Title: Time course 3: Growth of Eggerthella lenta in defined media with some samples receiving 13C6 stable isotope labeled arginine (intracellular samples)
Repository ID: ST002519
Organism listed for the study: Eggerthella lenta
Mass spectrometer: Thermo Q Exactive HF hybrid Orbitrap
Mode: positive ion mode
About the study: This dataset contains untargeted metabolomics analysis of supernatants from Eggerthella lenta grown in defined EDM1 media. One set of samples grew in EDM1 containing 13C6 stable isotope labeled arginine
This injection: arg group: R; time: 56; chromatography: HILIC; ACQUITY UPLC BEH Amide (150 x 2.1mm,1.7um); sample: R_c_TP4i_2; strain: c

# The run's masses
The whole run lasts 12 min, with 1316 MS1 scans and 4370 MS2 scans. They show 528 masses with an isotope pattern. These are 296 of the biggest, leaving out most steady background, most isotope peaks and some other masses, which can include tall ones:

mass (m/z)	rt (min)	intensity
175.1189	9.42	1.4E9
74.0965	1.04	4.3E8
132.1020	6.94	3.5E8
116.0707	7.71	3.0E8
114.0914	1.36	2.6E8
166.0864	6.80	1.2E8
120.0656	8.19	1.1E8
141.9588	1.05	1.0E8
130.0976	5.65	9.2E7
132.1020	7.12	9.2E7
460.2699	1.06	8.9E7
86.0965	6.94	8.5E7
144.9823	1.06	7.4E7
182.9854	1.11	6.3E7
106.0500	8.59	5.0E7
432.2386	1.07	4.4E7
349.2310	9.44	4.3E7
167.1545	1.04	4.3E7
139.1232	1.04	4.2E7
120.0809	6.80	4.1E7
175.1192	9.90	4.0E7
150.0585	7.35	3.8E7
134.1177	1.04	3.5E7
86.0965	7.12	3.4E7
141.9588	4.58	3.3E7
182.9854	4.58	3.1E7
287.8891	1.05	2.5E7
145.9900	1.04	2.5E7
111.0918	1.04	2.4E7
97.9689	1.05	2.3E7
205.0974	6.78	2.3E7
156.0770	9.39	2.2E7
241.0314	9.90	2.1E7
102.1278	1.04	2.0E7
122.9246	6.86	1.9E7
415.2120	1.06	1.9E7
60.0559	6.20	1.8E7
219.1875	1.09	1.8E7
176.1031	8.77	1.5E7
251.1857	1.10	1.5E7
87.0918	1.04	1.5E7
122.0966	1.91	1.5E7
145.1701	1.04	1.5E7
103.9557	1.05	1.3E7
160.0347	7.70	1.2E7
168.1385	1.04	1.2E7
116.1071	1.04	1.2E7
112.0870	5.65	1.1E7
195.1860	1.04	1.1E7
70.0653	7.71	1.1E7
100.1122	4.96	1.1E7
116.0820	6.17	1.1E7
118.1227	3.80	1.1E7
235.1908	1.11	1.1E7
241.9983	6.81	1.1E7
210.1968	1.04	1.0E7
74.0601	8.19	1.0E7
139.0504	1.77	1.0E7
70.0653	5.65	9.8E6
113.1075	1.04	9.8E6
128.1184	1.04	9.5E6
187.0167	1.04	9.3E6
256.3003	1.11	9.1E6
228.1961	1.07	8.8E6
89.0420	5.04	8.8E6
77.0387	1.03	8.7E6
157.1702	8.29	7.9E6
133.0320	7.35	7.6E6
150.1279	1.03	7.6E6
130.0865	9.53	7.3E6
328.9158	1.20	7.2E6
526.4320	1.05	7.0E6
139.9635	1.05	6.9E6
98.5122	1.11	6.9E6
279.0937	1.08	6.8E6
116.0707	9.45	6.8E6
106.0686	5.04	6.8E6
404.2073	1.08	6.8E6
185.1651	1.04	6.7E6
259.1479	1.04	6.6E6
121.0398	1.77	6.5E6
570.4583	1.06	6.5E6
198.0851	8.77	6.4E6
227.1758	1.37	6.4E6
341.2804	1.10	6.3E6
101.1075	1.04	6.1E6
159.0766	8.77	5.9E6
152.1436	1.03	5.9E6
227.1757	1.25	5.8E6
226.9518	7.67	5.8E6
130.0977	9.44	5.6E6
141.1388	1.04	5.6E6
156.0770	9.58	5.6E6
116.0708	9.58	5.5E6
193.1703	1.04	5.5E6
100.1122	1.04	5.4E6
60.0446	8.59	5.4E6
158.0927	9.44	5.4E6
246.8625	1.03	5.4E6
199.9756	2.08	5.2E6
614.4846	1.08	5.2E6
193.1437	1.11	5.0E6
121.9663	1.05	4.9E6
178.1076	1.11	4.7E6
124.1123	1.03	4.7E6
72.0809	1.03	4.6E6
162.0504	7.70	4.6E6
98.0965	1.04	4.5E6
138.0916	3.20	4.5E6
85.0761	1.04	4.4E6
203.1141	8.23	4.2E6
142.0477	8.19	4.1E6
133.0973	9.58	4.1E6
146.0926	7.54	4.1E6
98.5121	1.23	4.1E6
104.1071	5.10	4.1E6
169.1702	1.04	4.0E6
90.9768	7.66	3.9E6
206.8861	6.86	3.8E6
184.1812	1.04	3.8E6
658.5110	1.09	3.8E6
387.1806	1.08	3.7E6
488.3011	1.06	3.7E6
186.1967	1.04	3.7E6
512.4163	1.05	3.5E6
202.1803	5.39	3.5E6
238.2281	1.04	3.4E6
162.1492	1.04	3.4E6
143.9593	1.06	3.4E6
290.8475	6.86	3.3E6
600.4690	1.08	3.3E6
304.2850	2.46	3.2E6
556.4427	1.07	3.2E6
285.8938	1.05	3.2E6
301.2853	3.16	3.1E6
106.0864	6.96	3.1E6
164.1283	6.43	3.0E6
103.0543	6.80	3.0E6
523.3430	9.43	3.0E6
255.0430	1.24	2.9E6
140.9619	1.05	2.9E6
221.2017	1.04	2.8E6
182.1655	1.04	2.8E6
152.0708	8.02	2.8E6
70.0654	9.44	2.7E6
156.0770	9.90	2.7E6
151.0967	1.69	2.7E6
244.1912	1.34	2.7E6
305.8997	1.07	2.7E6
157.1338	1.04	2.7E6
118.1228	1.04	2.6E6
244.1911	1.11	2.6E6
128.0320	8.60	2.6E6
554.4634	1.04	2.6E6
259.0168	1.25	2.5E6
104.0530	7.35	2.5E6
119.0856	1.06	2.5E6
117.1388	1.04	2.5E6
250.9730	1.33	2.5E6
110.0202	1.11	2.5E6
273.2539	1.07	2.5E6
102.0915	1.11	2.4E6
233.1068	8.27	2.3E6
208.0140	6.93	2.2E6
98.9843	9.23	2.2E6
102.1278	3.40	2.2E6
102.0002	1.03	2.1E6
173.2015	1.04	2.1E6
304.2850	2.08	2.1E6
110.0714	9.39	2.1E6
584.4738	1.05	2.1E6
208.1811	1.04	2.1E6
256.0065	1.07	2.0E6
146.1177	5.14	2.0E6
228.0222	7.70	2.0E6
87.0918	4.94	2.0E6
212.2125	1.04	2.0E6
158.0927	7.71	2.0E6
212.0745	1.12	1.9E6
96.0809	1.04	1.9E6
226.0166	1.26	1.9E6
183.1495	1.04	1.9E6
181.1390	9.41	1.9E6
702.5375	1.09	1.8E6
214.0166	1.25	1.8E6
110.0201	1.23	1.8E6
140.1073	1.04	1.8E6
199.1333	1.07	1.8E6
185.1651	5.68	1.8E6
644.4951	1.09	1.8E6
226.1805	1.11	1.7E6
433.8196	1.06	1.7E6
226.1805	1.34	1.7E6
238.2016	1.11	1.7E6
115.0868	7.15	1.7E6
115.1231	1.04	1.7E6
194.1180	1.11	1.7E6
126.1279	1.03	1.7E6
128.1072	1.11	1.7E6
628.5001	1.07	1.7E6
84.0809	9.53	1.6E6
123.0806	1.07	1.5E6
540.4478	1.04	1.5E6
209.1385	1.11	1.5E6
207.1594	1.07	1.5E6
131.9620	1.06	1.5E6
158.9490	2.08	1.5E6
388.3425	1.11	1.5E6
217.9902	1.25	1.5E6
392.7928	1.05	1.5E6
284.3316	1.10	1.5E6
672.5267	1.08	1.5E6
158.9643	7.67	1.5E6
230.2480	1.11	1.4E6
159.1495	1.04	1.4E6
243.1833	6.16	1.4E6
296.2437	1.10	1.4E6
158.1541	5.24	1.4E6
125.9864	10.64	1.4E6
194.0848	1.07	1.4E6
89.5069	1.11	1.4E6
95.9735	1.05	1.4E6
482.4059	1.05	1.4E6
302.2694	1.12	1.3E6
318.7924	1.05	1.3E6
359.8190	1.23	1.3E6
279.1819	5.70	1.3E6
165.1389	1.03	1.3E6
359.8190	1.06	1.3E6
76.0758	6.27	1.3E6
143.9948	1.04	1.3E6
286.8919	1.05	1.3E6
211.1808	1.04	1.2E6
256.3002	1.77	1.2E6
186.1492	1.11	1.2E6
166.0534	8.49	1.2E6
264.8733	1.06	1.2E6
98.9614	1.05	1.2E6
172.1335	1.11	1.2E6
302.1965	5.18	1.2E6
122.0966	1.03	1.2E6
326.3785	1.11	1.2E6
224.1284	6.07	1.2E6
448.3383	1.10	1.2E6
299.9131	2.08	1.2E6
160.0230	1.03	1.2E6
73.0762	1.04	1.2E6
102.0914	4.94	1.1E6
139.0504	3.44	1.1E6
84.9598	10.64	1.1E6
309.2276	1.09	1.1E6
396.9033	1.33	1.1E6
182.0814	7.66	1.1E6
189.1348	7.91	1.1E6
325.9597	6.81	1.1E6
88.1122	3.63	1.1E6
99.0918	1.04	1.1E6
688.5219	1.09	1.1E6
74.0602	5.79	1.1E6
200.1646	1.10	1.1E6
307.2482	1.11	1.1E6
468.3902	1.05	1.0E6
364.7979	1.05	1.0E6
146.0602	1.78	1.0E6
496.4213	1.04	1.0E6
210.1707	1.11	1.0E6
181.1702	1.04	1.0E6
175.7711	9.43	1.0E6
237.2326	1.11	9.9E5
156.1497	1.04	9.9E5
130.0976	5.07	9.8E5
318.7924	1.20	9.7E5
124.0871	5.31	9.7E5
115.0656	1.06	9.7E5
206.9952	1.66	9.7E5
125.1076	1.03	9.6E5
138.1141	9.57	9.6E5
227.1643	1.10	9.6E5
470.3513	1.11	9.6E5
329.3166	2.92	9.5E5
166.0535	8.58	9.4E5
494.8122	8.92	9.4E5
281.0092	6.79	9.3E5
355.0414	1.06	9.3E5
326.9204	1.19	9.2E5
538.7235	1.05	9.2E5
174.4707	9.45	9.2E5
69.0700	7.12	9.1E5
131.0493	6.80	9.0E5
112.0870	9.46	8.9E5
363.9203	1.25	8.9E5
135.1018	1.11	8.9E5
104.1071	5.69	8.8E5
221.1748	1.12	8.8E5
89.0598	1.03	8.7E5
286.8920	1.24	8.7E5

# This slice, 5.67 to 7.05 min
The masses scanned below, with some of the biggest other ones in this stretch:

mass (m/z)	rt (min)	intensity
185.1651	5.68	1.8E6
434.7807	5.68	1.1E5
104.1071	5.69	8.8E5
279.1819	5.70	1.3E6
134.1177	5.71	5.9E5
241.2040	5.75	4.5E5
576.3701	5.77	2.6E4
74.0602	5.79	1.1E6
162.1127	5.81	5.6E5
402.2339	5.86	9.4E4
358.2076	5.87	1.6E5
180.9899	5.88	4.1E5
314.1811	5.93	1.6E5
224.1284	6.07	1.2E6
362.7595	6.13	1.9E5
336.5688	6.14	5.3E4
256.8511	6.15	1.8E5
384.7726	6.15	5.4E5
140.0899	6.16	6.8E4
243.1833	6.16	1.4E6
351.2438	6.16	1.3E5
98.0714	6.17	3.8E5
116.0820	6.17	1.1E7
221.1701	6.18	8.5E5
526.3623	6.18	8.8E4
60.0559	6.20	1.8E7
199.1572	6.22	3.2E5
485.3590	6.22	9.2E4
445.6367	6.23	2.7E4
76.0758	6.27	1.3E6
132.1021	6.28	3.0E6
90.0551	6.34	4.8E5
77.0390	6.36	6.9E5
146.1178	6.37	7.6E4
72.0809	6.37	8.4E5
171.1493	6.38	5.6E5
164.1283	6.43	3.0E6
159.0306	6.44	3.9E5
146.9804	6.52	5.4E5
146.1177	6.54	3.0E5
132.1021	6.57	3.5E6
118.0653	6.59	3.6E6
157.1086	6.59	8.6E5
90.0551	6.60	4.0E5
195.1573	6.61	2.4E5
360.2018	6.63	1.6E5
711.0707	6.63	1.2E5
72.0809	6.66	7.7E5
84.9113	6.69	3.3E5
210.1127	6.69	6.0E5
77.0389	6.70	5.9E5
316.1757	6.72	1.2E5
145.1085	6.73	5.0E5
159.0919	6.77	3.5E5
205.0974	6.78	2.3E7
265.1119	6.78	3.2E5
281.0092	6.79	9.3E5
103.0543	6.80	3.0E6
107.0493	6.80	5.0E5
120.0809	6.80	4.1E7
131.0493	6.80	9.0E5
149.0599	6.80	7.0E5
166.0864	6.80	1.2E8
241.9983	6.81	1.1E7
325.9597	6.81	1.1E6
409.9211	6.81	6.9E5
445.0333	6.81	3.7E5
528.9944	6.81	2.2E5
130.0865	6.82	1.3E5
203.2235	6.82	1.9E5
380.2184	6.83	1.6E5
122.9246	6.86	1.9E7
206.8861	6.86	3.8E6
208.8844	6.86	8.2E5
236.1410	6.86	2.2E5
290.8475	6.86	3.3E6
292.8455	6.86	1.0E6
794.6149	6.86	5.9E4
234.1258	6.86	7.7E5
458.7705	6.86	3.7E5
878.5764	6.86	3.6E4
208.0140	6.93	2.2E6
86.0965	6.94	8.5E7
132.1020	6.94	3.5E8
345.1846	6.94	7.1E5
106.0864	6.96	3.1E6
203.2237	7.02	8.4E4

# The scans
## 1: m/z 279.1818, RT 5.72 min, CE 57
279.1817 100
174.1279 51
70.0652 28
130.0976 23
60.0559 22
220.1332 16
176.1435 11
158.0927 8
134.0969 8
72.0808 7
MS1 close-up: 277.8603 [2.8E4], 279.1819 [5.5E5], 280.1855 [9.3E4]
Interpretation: Ion C14H23N4O2+, likely [M+H]+ of C14H22N4O2; structure open. Class: Carboxylic acids and derivatives.
Annotated peaks:
- 70.0652: C4H8N+
- 72.0808: C4H10N+
- 130.0976: C5H12N3O+
- 134.0969: C9H12N+
- 158.0927: C6H12N3O2+
- 174.1279: C12H16N+
- 176.1435: C12H18N+
- 220.1332: C13H18NO2+ (loss of CH5N3)
- 279.1817: C14H23N4O2+ (precursor)

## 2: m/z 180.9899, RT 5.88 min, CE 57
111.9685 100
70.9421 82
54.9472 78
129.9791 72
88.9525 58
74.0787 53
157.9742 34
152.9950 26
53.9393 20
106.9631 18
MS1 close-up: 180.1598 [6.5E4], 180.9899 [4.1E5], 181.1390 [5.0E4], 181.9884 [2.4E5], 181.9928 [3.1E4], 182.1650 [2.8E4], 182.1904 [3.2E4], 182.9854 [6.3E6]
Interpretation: Likely inorganic or metal-containing ion.

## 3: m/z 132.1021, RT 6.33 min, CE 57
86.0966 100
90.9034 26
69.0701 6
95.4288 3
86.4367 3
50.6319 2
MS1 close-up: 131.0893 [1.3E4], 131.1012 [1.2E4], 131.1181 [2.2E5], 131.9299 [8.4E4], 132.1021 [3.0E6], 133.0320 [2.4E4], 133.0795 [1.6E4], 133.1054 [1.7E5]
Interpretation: Ion C6H14NO2+, likely [M+H]+ of C6H13NO2; structure open. Class: Carboxylic acids and derivatives.
Annotated peaks:
- 69.0701: C5H9+ (loss of CH5NO2)
- 86.0966: C5H12N+ (loss of CH2O2)
Ranked candidates for C6H13NO2 [M+H]+:
- Leucine, CC(C)CC(N)C(=O)O, p=0.27
- Isoleucine, CCC(C)C(N)C(=O)O, p=0.07
- other, p=0.66

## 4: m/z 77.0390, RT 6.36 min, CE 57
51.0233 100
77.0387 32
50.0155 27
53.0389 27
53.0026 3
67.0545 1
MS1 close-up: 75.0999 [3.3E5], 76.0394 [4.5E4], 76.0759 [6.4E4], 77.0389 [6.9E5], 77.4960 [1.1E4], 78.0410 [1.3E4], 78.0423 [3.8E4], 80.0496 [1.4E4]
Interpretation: Ion formula C6H5+; adduct and structure open. Possibly formed in the source.
Annotated peaks:
- 50.0155: C4H2+•
- 51.0233: C4H3+ (loss of C2H2)
- 77.0387: C6H5+ (precursor)

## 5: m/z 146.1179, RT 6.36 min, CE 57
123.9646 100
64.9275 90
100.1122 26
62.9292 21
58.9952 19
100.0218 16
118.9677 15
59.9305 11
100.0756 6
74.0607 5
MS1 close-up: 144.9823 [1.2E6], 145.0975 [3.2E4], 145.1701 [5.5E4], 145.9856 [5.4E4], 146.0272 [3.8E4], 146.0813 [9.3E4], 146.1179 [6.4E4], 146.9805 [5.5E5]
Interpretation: Ion formula C7H16NO2+; adduct and structure open. Some main peaks are unassigned, so the spectrum may be mixed. The spectrum may be mixed.

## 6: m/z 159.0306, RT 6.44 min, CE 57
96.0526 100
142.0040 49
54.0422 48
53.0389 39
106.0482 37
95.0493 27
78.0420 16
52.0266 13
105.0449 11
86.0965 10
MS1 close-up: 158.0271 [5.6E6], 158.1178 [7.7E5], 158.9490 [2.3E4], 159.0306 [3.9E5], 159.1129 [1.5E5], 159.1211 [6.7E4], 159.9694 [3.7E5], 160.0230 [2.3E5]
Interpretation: Ion formula C6H8NO2S+; adduct and structure open. The selected precursor is its M+1 isotope peak.

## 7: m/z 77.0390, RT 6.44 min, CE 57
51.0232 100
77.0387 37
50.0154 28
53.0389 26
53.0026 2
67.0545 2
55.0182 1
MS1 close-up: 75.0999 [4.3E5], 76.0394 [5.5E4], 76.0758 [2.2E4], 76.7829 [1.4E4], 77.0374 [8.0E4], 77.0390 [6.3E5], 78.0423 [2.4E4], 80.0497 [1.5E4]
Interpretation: Tentatively Phenol, Oc1ccccc1 (C6H6O, [M+H-H2O]+).
Annotated peaks:
- 50.0154: C4H2+•
- 51.0232: C4H3+ (loss of C2H2)
- 77.0387: C6H5+ (precursor)
Ranked candidates for C6H6O [M+H-H2O]+:
- Phenol, Oc1ccccc1, p=0.61
- other, p=0.39

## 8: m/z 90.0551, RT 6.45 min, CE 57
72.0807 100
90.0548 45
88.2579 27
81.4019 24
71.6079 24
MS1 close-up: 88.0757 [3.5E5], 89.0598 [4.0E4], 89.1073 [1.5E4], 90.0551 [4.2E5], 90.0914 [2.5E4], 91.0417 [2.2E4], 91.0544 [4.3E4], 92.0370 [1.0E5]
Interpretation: Ion formula C3H8NO2+; adduct and structure open. A better scan would help confirm this. Some main peaks are unassigned, so the spectrum may be mixed.

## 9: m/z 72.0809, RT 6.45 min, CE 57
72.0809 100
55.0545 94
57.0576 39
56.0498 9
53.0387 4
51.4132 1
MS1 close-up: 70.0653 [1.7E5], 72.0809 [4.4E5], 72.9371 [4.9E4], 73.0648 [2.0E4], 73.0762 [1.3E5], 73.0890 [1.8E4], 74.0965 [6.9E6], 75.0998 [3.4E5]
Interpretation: Ion C4H10N+, likely [M+H]+ of C4H9N; structure open.
Annotated peaks:
- 55.0545: C4H7+ (loss of NH3)
- 56.0498: C3H6N+ (loss of CH4)
- 72.0809: C4H10N+ (precursor)
Ranked candidates:
- Pyrrolidine, C1CCNC1 as [M+H]+, p=0.42
- 1-amino-2-methylpropan-2-ol, CC(C)(O)CN as [M+H-H2O]+, p=0.05
- other, p=0.53

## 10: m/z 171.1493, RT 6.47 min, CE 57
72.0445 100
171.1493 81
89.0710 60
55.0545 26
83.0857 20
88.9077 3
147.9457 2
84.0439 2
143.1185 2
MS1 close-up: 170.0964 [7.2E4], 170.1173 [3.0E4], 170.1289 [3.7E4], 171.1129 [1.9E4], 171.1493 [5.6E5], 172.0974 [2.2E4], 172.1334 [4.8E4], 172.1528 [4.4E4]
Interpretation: Tentatively 3-Cyclohexyl-1,1-dimethylurea, CN(C)C(=O)NC1CCCCC1 (C9H18N2O, [M+H]+).
Annotated peaks:
- 55.0545: C4H7+
- 72.0445: C3H6NO+ (loss of C6H13N)
- 83.0857: C6H11+ (loss of C3H8N2O)
- 89.0710: C3H9N2O+ (loss of C6H10)
- 171.1493: C9H19N2O+ (precursor)
Ranked candidates for C9H18N2O [M+H]+:
- 3-Cyclohexyl-1,1-dimethylurea, CN(C)C(=O)NC1CCCCC1, p=0.59
- other, p=0.41

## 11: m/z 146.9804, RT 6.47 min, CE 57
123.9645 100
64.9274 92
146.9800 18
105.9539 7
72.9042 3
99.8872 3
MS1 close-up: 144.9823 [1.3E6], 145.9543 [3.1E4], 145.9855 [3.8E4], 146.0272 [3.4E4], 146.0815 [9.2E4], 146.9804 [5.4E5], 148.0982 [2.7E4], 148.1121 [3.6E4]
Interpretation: Likely inorganic or metal-containing ion.

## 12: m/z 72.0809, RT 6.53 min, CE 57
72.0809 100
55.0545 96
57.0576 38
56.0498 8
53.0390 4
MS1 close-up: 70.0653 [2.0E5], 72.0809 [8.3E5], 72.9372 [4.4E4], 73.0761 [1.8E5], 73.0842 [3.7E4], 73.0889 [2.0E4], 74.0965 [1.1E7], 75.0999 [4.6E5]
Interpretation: Ion C4H10N+, likely [M+H]+ of C4H9N; structure open.
Annotated peaks:
- 55.0545: C4H7+ (loss of NH3)
- 56.0498: C3H6N+ (loss of CH4)
- 72.0809: C4H10N+ (precursor)
Ranked candidates:
- Pyrrolidine, C1CCNC1 as [M+H]+, p=0.42
- 1-amino-2-methylpropan-2-ol, CC(C)(O)CN as [M+H-H2O]+, p=0.05
- other, p=0.53

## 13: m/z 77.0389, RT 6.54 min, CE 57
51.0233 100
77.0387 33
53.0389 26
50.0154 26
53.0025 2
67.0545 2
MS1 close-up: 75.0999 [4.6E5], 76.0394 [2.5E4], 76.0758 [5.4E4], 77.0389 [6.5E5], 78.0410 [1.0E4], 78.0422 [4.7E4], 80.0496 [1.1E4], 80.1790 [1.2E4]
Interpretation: Ion formula C6H5+; adduct and structure open. Possibly formed in the source.
Annotated peaks:
- 50.0154: C4H2+•
- 51.0233: C4H3+ (loss of C2H2)
- 77.0387: C6H5+ (precursor)

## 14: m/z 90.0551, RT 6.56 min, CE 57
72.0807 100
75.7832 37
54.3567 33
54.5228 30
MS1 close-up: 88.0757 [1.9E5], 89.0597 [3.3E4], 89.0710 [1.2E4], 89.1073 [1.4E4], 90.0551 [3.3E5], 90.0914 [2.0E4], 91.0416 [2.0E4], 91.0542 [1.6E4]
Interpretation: Ion formula C3H8NO2+; adduct and structure open. A better scan would help confirm this. Some main peaks are unassigned, so the spectrum may be mixed.

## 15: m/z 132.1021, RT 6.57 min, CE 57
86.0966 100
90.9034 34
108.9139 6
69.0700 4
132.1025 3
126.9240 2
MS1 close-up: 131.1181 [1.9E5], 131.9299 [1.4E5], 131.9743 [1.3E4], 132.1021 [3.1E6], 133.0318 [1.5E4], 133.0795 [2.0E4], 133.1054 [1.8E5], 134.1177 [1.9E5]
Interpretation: Tentatively Leucine, CC(C)CC(N)C(=O)O or a related isomer (C6H13NO2, [M+H]+). Class: Carboxylic acids and derivatives.
Annotated peaks:
- 69.0700: C5H9+ (loss of CH5NO2)
- 86.0966: C5H12N+ (loss of CH2O2)
- 132.1025: C6H14NO2+ (precursor)

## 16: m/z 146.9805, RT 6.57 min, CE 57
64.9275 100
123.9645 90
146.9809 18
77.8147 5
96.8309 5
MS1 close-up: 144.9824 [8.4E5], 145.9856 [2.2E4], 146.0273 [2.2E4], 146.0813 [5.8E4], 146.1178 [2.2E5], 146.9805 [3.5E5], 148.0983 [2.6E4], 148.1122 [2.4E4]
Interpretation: Likely inorganic or metal-containing ion.

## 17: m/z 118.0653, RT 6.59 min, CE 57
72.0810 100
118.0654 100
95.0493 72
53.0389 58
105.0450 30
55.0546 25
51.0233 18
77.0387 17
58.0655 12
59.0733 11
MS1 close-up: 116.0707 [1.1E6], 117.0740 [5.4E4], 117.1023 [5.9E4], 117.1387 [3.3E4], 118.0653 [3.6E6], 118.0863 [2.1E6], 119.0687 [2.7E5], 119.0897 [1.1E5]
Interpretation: Ion formula C8H8N+; adduct and structure open.

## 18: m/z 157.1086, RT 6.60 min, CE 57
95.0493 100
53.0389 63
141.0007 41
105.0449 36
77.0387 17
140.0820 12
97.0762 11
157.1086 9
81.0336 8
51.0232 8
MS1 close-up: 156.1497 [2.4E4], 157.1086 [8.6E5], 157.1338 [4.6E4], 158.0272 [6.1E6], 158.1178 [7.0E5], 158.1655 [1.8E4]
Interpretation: Ion formula probably C6H13N4O+.

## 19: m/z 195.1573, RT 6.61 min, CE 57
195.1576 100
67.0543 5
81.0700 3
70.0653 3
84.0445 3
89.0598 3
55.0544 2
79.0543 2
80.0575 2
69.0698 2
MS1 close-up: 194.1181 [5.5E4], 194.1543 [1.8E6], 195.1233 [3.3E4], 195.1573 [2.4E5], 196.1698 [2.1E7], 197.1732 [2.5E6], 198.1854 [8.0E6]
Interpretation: Ion C12H20NO+, likely [M+H]+ of C12H19NO; structure open. The selected precursor is its M+1 isotope peak.

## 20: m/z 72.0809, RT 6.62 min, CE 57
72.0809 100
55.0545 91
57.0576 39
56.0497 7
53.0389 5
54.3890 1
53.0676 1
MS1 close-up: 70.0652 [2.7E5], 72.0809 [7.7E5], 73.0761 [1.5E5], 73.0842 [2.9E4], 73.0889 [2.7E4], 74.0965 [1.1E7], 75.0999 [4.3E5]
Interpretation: Ion C4H10N+, likely [M+H]+ of C4H9N; structure open.
Annotated peaks:
- 55.0545: C4H7+ (loss of NH3)
- 56.0497: C3H6N+ (loss of CH4)
- 72.0809: C4H10N+ (precursor)
Ranked candidates:
- Pyrrolidine, C1CCNC1 as [M+H]+, p=0.42
- 1-amino-2-methylpropan-2-ol, CC(C)(O)CN as [M+H-H2O]+, p=0.05
- other, p=0.53

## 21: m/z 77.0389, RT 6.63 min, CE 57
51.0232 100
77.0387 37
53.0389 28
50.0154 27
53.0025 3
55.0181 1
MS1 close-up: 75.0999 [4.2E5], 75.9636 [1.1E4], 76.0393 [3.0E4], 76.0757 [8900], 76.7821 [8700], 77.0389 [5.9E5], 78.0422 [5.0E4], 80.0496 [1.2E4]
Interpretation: Ion formula C6H5+; adduct and structure open. Possibly formed in the source.
Annotated peaks:
- 50.0154: C4H2+•
- 51.0232: C4H3+ (loss of C2H2)
- 77.0387: C6H5+ (precursor)

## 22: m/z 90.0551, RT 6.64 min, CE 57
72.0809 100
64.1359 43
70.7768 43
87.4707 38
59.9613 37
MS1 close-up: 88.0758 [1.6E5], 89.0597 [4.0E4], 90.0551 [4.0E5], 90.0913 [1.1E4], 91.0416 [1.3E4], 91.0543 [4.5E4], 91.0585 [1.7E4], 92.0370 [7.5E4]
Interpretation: Ion formula C3H8NO2+; adduct and structure open. A better scan would help confirm this. Some main peaks are unassigned, so the spectrum may be mixed.

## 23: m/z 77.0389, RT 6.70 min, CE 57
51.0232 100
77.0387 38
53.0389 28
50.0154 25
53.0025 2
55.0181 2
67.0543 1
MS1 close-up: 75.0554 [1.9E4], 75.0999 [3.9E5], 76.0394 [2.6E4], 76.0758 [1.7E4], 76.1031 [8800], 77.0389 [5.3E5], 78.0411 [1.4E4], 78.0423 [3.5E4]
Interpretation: Ion formula C6H5+; adduct and structure open. Possibly formed in the source.
Annotated peaks:
- 50.0154: C4H2+•
- 51.0232: C4H3+ (loss of C2H2)
- 77.0387: C6H5+ (precursor)

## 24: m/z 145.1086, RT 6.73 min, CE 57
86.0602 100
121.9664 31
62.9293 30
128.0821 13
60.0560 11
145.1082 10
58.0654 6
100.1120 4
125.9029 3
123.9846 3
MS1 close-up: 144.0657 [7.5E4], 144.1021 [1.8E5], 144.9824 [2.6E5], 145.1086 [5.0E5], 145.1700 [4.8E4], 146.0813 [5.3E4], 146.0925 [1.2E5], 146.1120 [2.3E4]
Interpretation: Tentatively 4-guanidinobutanamide, NC(=O)CCCN=C(N)N (C5H12N4O, [M+H]+).
Annotated peaks:
- 58.0654: C3H8N+ (loss of C2H5N3O)
- 86.0602: C4H8NO+ (loss of CH5N3)
- 128.0821: C5H10N3O+ (loss of NH3)
- 145.1082: C5H13N4O+ (precursor)
Ranked candidates for C5H12N4O [M+H]+:
- 4-guanidinobutanamide, NC(=O)CCCN=C(N)N, p=0.67
- 4-(hydrazinylmethylideneamino)butanamide, NN=CNCCCC(N)=O, p=0.06
- 2-(4-nitrosobutyl)guanidine, NC(N)=NCCCCN=O, p=0.03
- other, p=0.24

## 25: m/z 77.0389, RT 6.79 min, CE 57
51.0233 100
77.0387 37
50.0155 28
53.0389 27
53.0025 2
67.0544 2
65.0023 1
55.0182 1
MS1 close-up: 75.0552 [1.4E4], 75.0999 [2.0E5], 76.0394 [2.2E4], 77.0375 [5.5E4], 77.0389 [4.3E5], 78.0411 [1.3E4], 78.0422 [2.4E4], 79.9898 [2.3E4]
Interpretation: Ion formula probably C6H5+.
Annotated peaks:
- 50.0155: C4H2+•
- 51.0233: C4H3+ (loss of C2H2)
- 77.0387: C6H5+ (precursor)
Ranked candidates for C6H6O [M+H-H2O]+:
- Phenol, Oc1ccccc1, p=0.39
- other, p=0.61

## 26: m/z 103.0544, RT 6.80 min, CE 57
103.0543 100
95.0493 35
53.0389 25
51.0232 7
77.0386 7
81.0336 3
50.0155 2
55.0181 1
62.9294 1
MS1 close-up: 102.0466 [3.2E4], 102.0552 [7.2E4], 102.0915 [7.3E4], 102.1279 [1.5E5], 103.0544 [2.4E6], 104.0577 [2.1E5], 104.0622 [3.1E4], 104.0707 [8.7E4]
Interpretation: Ion formula C8H7+; adduct and structure open. Possibly formed in the source.
Annotated peaks:
- 51.0232: C4H3+ (loss of C4H4)
- 53.0389: C4H5+ (loss of C4H2)
- 77.0386: C6H5+ (loss of C2H2)
- 103.0543: C8H7+ (precursor)

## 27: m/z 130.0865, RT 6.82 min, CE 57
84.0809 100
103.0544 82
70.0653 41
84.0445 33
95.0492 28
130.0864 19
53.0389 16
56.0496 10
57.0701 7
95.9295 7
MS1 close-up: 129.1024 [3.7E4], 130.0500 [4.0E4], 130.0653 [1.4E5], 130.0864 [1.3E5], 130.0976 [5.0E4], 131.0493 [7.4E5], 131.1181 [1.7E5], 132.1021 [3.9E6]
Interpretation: Ion C6H12NO2+, likely [M+H]+ of C6H11NO2; structure open. The spectrum may be mixed.
Annotated peaks:
- 53.0389: C4H5+ (loss of C2H7NO2)
- 56.0496: C3H6N+ (loss of C3H6O2)
- 57.0701: C4H9+ (loss of C2H3NO2)
- 70.0653: C4H8N+ (loss of C2H4O2)
- 84.0445: C4H6NO+ (loss of C2H6O)
- 84.0809: C5H10N+ (loss of CH2O2)
- 95.0492: C6H7O+ (loss of H2O + NH3)
- 130.0864: C6H12NO2+ (precursor)

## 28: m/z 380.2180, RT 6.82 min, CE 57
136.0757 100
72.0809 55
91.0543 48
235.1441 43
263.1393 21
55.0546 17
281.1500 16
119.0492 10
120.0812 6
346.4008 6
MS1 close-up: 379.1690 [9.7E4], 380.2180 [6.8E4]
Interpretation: Ion C19H30N3O5+, likely [M+H]+ of C19H29N3O5; structure open.
Annotated peaks:
- 55.0546: C4H7+
- 72.0809: C4H10N+
- 91.0543: C7H7+
- 119.0492: C8H7O+
- 120.0812: C8H10N+
- 136.0757: C8H10NO+
- 235.1441: C13H19N2O2+
- 263.1393: C14H19N2O3+
- 281.1500: C14H21N2O4+ (loss of C5H9NO)
Ranked candidates for C19H29N3O5 [M+H]+:
- Val-tyr-val, CC(C)C(N)C(=O)NC(Cc1ccc(O)cc1)C(=O)NC(C(=O)O)C(C)C, p=0.23
- Tyr-Val-Val, CC(C)C(NC(=O)C(NC(=O)C(N)Cc1ccc(O)cc1)C(C)C)C(=O)O, p=0.07
- other, p=0.70

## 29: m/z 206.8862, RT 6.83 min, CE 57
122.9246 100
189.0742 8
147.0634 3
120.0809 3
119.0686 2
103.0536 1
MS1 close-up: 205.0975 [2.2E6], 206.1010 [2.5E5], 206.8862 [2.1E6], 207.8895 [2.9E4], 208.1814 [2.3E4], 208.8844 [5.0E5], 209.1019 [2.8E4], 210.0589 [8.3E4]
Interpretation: Likely inorganic or metal-containing ion.

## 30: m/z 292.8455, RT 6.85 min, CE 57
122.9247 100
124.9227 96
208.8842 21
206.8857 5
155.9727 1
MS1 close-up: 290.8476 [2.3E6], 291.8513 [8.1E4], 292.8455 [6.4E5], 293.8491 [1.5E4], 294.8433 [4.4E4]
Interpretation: Likely inorganic or metal-containing ion.

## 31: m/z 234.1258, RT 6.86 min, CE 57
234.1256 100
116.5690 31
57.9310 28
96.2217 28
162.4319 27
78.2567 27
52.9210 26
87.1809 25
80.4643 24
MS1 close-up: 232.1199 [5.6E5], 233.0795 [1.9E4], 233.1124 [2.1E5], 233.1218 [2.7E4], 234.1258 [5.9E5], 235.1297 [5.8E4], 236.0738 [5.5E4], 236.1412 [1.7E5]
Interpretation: Ion formula C12H21KNO+; adduct and structure open. Another ion of the same compound would help confirm this. Some main peaks are unassigned, so the spectrum may be mixed.

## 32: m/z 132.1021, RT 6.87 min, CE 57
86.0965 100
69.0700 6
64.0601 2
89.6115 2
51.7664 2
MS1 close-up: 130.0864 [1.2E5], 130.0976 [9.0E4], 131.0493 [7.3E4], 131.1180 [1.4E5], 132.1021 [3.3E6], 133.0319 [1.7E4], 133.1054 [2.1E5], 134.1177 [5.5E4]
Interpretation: Ion C6H14NO2+, likely [M+H]+ of C6H13NO2; structure open. Class: Carboxylic acids and derivatives.
Annotated peaks:
- 69.0700: C5H9+ (loss of CH5NO2)
- 86.0965: C5H12N+ (loss of CH2O2)
Ranked candidates for C6H13NO2 [M+H]+:
- Leucine, CC(C)CC(N)C(=O)O, p=0.34
- Isoleucine, CCC(C)C(N)C(=O)O, p=0.10
- Norleucine, CCCCC(N)C(=O)O, p=0.04
- other, p=0.52

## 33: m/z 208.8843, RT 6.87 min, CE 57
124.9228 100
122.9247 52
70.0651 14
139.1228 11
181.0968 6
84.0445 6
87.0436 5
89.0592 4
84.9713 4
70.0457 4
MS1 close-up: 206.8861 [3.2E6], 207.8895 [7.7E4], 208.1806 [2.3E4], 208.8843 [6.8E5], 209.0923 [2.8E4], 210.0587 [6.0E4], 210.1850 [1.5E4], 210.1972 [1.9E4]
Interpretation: No confident formula. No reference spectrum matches.

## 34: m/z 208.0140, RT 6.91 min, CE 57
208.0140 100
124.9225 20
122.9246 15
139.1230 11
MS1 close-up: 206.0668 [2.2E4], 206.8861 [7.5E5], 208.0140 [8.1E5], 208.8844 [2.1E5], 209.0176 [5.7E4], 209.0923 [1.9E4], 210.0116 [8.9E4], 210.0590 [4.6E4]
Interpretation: Likely inorganic or metal-containing ion. A better scan would help confirm this.

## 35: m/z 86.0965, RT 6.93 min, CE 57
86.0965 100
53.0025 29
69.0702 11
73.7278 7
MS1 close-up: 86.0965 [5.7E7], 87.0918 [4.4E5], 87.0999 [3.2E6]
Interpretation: Elutes with scan 32, which has this ion among its fragments, so it may be a piece formed before the scan. Without that clue: Ion formula C5H12N+; adduct and structure open.

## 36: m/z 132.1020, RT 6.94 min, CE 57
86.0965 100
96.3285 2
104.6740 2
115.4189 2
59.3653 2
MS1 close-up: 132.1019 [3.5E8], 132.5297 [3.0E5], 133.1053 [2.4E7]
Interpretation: Ion C6H14NO2+, likely [M+H]+ of C6H13NO2; structure open. Class: Carboxylic acids and derivatives. A better scan would help confirm this.
Annotated peaks:
- 86.0965: C5H12N+ (loss of CH2O2)
Ranked candidates for C6H13NO2 [M+H]+:
- Leucine, CC(C)CC(N)C(=O)O, p=0.29
- Norleucine, CCCCC(N)C(=O)O, p=0.12
- other, p=0.59

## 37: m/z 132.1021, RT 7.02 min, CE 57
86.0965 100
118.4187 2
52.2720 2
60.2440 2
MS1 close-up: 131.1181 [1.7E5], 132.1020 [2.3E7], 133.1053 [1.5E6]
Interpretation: Ion C6H14NO2+, likely [M+H]+ of C6H13NO2; structure open. Class: Carboxylic acids and derivatives. A better scan would help confirm this.
Annotated peaks:
- 86.0965: C5H12N+ (loss of CH2O2)
Ranked candidates for C6H13NO2 [M+H]+:
- Isoleucine, CCC(C)C(N)C(=O)O, p=0.13
- Leucine, CC(C)CC(N)C(=O)O, p=0.04
- other, p=0.83

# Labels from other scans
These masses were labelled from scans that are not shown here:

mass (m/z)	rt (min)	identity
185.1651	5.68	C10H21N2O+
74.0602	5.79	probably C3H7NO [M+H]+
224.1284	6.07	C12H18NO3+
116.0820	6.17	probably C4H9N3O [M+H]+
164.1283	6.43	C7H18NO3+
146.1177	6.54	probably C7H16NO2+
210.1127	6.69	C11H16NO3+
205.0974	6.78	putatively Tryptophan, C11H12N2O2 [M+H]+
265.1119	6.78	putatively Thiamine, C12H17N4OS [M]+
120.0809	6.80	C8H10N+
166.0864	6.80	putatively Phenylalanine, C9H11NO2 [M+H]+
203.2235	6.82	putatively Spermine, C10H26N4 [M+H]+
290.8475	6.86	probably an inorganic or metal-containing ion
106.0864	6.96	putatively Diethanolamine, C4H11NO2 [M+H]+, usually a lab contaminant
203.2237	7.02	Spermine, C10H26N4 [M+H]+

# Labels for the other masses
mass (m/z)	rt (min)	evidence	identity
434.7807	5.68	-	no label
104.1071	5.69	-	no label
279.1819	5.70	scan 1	probably C14H22N4O2 [M+H]+
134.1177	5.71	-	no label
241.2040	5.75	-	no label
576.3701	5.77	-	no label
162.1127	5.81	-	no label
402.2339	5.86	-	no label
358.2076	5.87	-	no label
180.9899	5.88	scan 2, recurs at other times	probably an inorganic or metal-containing ion (perhaps background, or a peak's tail)
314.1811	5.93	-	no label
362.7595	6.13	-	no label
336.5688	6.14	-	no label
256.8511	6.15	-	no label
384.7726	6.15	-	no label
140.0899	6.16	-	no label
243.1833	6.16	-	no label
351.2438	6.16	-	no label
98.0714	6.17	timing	probably [M+H-H2O]+ of the molecule that gives 116.0820 (C4H9N3O)
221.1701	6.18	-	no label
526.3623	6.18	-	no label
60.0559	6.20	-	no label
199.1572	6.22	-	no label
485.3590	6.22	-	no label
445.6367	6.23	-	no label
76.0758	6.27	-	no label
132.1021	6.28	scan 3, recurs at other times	probably C6H13NO2 [M+H]+ (perhaps background, or a peak's tail)
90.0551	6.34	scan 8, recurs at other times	probably C3H8NO2+ (the spectrum may be mixed) (perhaps background, or a peak's tail)
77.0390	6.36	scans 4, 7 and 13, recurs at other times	tentatively Phenol, C6H6O [M+H-H2O]+ (perhaps background, or a peak's tail)
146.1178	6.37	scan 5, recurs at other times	probably C7H16NO2+ (the spectrum may be mixed) (perhaps background, or a peak's tail)
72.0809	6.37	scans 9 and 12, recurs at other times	probably C4H9N [M+H]+ (perhaps background, or a peak's tail)
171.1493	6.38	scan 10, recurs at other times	tentatively 3-Cyclohexyl-1,1-dimethylurea, C9H18N2O [M+H]+ (perhaps background, or a peak's tail)
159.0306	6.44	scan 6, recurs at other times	perhaps an isotope peak of C6H8NO2S+ (perhaps background, or a peak's tail)
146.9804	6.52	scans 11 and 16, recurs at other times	probably an inorganic or metal-containing ion (perhaps background, or a peak's tail)
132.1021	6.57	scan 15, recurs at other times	tentatively Leucine or an isomer, C6H13NO2 [M+H]+ (perhaps background, or a peak's tail)
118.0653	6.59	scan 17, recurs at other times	probably C8H8N+ (perhaps background, or a peak's tail)
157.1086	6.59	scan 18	tentatively C6H13N4O+
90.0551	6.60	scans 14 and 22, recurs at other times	probably C3H8NO2+ (the spectrum may be mixed) (perhaps background, or a peak's tail)
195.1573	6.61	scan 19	perhaps an isotope peak of C12H20NO+
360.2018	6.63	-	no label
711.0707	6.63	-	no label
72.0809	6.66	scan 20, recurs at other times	probably C4H9N [M+H]+ (perhaps background, or a peak's tail)
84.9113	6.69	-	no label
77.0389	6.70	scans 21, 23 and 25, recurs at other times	C6H5+ (perhaps background, or a peak's tail)
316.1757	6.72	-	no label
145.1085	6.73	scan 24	tentatively 4-guanidinobutanamide, C5H12N4O [M+H]+
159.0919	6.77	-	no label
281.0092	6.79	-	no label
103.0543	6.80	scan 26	C8H7+
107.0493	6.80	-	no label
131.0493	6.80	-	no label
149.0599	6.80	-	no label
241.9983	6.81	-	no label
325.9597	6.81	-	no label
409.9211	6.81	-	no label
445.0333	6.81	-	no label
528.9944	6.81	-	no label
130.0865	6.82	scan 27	probably C6H11NO2 [M+H]+ (the spectrum may be mixed)
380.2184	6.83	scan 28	probably C19H29N3O5 [M+H]+
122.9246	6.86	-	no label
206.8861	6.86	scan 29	probably an inorganic or metal-containing ion
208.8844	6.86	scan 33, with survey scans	probably an isotope peak of 206.8861
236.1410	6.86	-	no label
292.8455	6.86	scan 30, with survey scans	probably an isotope peak of 290.8475
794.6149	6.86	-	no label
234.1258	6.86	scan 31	probably C12H21KNO+ (the spectrum may be mixed)
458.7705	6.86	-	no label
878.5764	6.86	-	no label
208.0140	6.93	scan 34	probably an inorganic or metal-containing ion
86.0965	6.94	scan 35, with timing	C5H12N+, probably an in-source fragment of the molecule that gives 132.1020 (C6H13NO2)
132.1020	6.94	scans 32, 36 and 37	probably C6H13NO2 [M+H]+
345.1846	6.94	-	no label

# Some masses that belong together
- At 6.17 min, 2 masses probably come from one molecule, C4H9N3O: 116.0820 [M+H]+ and 98.0714 [M+H-H2O]+.
- At 6.94 min, 2 masses probably come from one molecule, C6H13NO2: 132.1020 [M+H]+ and 86.0965 fragment.